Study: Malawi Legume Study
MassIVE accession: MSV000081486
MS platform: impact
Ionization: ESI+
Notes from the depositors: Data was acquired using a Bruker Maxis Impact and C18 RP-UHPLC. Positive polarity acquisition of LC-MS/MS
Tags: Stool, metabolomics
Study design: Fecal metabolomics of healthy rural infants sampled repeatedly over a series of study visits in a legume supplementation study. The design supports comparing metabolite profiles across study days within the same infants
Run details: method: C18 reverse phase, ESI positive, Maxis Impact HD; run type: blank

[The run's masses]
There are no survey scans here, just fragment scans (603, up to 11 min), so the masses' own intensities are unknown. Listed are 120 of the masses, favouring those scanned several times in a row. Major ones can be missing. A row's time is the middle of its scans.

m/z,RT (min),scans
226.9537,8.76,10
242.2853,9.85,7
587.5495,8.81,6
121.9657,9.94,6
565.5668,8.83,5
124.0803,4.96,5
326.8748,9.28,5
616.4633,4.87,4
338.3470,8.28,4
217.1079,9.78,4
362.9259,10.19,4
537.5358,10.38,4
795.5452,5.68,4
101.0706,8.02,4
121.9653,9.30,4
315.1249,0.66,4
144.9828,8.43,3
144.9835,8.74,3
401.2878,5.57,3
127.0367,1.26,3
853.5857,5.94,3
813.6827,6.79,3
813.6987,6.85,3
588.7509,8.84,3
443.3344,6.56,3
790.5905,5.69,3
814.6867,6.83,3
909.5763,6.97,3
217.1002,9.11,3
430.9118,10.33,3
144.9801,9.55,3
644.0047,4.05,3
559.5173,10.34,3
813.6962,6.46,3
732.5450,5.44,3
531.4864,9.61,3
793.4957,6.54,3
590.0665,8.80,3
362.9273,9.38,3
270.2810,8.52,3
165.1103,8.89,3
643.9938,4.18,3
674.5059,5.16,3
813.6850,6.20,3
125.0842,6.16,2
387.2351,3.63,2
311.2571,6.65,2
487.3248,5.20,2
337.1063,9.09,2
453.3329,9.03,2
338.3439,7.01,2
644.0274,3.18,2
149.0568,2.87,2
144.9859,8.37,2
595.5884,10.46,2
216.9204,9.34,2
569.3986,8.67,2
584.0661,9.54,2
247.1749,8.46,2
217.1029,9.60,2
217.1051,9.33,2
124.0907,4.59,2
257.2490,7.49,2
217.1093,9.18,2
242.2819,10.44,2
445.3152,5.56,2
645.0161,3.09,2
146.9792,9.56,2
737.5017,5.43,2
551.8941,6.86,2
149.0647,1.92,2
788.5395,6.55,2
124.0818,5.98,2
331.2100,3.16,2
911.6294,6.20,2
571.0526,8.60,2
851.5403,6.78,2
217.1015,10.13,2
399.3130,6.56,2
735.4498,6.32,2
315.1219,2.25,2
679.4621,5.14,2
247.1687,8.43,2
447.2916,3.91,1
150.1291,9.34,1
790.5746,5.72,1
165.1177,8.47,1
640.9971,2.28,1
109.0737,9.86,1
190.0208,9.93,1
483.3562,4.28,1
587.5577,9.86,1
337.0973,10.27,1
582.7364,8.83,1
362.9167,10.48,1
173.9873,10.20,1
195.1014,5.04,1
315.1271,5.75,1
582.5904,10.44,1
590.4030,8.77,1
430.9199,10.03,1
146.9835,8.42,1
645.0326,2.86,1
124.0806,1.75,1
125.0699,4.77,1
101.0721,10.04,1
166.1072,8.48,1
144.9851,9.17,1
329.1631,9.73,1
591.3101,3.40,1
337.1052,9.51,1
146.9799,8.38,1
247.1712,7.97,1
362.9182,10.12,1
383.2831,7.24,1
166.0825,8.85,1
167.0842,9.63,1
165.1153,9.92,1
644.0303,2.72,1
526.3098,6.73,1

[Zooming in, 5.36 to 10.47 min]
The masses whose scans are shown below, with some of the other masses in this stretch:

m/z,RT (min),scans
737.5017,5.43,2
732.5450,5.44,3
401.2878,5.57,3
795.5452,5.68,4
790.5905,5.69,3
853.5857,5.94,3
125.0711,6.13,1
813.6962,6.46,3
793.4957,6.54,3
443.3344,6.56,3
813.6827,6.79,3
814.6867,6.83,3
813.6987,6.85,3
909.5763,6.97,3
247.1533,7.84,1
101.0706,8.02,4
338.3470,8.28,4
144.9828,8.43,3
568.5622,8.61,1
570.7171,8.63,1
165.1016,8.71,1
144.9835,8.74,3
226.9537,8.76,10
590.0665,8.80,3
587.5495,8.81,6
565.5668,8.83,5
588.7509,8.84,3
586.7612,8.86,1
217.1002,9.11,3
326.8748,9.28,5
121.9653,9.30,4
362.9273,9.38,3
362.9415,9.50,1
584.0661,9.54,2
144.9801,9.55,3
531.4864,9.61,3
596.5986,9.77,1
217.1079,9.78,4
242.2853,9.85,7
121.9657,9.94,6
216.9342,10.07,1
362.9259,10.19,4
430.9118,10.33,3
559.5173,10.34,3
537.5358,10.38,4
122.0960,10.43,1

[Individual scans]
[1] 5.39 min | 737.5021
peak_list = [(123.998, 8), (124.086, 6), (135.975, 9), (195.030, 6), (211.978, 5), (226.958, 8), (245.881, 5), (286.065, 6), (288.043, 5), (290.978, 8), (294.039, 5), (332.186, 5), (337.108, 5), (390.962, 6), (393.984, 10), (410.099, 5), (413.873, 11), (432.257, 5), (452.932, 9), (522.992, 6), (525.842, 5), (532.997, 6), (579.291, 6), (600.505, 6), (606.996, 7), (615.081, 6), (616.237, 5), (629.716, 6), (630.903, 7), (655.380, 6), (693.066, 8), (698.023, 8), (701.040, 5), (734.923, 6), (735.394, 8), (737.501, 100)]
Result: Best ion formula, uncertain: C36H74NaO13+. Another ion of the same compound would help confirm this.

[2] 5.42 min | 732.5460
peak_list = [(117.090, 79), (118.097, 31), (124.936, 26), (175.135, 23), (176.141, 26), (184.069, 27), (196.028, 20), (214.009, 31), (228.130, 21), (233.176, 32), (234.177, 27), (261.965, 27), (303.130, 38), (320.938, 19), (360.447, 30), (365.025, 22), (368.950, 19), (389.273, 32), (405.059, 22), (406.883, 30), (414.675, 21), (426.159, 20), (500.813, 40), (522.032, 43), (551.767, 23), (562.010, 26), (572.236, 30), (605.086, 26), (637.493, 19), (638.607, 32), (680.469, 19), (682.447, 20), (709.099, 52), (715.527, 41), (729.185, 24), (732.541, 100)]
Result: Best ion formula, uncertain: C36H78NO13+. A better scan would help confirm this.

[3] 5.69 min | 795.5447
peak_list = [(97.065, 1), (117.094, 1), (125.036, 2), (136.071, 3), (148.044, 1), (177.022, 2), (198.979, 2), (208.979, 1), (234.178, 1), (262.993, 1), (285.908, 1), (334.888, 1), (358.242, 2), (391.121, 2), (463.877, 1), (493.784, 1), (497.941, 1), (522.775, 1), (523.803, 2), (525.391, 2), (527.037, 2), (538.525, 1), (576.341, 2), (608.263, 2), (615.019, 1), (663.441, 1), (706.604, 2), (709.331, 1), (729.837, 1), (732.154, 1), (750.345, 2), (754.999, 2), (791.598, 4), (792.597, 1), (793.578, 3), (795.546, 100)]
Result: Best ion formula, uncertain: C39H80NaO14+. Another ion of the same compound would help confirm this.

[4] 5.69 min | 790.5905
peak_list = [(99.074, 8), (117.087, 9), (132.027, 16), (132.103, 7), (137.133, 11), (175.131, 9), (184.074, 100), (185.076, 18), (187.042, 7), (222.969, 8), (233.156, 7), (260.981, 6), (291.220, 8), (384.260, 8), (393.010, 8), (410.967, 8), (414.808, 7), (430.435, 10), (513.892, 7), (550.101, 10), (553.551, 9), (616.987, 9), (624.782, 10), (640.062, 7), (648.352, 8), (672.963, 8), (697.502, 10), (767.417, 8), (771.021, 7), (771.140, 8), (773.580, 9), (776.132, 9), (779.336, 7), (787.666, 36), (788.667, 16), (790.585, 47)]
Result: Fragments with one fitting formula: 137.133 C10H17+, 132.103 C6H14NO2+. Formula: undetermined. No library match.

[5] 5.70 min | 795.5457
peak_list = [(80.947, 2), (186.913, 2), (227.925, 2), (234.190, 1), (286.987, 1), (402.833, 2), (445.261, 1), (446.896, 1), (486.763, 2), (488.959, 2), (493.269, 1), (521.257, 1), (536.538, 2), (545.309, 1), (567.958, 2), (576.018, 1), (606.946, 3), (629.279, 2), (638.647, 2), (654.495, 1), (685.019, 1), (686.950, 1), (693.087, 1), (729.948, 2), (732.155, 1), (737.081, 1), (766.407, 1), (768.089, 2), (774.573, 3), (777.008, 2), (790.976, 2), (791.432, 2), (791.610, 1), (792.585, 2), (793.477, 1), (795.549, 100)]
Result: Best ion formula, uncertain: C39H80NaO14+. Another ion of the same compound would help confirm this.

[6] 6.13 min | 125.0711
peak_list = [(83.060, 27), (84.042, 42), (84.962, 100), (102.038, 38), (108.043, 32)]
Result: Best ion formula, uncertain: C6H9N2O+.

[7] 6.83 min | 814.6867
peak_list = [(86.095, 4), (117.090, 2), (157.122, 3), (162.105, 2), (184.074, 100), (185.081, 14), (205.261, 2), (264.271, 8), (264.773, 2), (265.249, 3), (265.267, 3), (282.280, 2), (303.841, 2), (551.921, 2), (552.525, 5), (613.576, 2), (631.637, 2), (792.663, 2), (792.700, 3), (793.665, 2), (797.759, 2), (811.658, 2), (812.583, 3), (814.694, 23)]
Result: A weak lead: SM 42:2;O2, C47H93N2O6P, [M+H]+. The selected precursor is its M+1 isotope peak.

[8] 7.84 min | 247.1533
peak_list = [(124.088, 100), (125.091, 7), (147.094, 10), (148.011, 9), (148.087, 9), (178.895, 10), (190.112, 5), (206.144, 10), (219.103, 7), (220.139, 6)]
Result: Formula candidates: C12H23O5+, score 0.08. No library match.

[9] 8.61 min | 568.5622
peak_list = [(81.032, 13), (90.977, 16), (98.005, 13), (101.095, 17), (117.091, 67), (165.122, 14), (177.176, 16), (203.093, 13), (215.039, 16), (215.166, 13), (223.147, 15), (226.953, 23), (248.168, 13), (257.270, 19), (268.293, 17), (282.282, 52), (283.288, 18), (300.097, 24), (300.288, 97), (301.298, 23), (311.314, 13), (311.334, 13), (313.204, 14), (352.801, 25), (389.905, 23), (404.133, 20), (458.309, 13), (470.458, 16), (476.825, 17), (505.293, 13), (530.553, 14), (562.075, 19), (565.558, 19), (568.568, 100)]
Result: Best ion formula, uncertain: C36H74NO3+. A better scan would help confirm this.

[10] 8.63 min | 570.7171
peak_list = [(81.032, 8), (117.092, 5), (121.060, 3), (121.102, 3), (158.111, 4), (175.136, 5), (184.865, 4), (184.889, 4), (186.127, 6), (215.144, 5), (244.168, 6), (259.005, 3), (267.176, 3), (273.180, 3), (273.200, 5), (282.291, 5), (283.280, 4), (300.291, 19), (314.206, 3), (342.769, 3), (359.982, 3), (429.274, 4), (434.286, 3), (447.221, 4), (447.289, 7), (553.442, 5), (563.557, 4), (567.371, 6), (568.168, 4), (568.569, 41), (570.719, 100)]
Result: Fragments with one fitting formula: 121.102 C9H13+, 117.092 C6H13O2+. Formula: undetermined. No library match.

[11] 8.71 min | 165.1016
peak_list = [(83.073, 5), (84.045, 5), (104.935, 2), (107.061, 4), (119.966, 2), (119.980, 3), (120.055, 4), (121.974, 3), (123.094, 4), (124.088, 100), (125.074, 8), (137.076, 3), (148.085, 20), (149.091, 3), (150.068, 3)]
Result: Formula candidates: C9H13N2O+, score 0.20. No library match.

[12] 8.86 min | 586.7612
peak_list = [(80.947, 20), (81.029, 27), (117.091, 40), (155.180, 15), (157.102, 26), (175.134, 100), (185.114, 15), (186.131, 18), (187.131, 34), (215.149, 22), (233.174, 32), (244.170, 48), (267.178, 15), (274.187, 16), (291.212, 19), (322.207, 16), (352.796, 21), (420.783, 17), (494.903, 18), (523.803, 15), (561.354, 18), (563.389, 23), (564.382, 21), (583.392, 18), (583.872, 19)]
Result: Fragments with one fitting formula: 157.102 C12H13+, 155.180 C11H23+. Formula: undetermined. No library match.

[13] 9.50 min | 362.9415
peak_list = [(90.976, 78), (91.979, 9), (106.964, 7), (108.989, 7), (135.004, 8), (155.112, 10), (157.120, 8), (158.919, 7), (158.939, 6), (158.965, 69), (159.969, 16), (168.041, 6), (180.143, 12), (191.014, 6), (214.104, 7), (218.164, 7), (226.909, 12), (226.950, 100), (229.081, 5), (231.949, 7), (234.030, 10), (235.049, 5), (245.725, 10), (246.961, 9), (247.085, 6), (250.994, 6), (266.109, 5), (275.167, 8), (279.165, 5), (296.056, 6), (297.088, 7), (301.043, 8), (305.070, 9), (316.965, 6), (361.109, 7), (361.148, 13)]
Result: Likely inorganic or metal-containing ion. A better scan would help confirm this.

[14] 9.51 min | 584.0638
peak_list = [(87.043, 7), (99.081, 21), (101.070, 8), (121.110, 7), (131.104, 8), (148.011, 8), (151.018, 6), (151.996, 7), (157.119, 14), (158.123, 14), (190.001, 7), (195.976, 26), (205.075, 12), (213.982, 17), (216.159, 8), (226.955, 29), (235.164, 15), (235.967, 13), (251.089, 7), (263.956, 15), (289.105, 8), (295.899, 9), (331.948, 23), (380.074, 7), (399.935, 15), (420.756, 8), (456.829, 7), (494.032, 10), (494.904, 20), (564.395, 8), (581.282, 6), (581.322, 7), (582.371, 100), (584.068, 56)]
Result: Fragments with one fitting formula: 101.070 C4H9N2O+, 99.081 C6H11O+, 87.043 C4H7O2+. Formula: undetermined. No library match.

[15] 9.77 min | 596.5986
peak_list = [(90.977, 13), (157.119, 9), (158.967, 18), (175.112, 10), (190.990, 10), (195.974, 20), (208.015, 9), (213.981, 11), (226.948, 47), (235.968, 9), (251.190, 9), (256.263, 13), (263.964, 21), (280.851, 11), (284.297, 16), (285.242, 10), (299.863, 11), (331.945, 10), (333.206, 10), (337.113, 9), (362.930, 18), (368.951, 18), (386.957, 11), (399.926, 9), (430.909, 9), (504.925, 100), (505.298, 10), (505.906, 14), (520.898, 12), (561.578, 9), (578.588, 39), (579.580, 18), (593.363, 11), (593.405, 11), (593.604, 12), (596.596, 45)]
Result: Best ion formula, uncertain: C38H78NO3+. Some main peaks are unassigned, so the spectrum may be mixed.

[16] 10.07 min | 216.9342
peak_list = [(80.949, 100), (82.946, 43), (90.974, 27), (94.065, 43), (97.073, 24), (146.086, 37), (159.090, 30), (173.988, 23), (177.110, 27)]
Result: Likely inorganic or metal-containing ion. A better scan would help confirm this.

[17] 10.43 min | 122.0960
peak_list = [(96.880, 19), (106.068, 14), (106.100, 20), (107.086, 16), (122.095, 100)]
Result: Ion formula C8H12N+; adduct and structure open. A better scan would help confirm this.

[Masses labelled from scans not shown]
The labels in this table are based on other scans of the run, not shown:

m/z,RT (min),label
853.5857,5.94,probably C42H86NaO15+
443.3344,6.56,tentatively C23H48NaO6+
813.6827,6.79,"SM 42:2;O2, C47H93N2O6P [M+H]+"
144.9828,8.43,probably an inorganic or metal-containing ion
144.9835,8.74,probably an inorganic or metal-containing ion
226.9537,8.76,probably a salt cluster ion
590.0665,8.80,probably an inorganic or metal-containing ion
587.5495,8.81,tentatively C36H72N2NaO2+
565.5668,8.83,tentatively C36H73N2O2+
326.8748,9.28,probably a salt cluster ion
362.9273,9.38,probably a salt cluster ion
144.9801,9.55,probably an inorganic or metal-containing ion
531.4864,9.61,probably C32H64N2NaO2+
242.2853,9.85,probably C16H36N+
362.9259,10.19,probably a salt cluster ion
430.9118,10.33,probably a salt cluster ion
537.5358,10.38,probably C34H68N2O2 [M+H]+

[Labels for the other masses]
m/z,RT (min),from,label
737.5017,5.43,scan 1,tentatively C36H74NaO13+
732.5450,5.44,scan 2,tentatively C36H78NO13+
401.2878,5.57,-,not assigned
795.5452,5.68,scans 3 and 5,tentatively C39H80NaO14+
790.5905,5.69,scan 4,not assigned
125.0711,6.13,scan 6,tentatively C6H9N2O+
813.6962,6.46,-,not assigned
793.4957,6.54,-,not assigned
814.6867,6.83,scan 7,perhaps an isotope peak of C47H94N2O6P+
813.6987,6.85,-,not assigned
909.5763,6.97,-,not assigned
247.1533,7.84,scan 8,not assigned
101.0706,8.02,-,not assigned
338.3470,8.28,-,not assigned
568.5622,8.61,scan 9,tentatively C36H74NO3+
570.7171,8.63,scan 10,not assigned
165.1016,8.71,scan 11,not assigned
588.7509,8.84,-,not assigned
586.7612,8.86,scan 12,not assigned
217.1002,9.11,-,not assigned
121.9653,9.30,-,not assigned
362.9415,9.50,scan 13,probably an inorganic or metal-containing ion
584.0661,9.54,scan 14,not assigned
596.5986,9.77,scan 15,tentatively C38H78NO3+ (the spectrum may be mixed)
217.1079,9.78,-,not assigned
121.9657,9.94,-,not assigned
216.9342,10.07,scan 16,probably an inorganic or metal-containing ion
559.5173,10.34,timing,probably [M+Na]+ of the molecule that gives 537.5358 (C34H68N2O2)
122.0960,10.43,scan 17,probably C8H12N+

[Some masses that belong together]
- At 10.38 min, 2 masses probably come from one molecule, C34H68N2O2: 537.5358 [M+H]+ and 559.5173 [M+Na]+.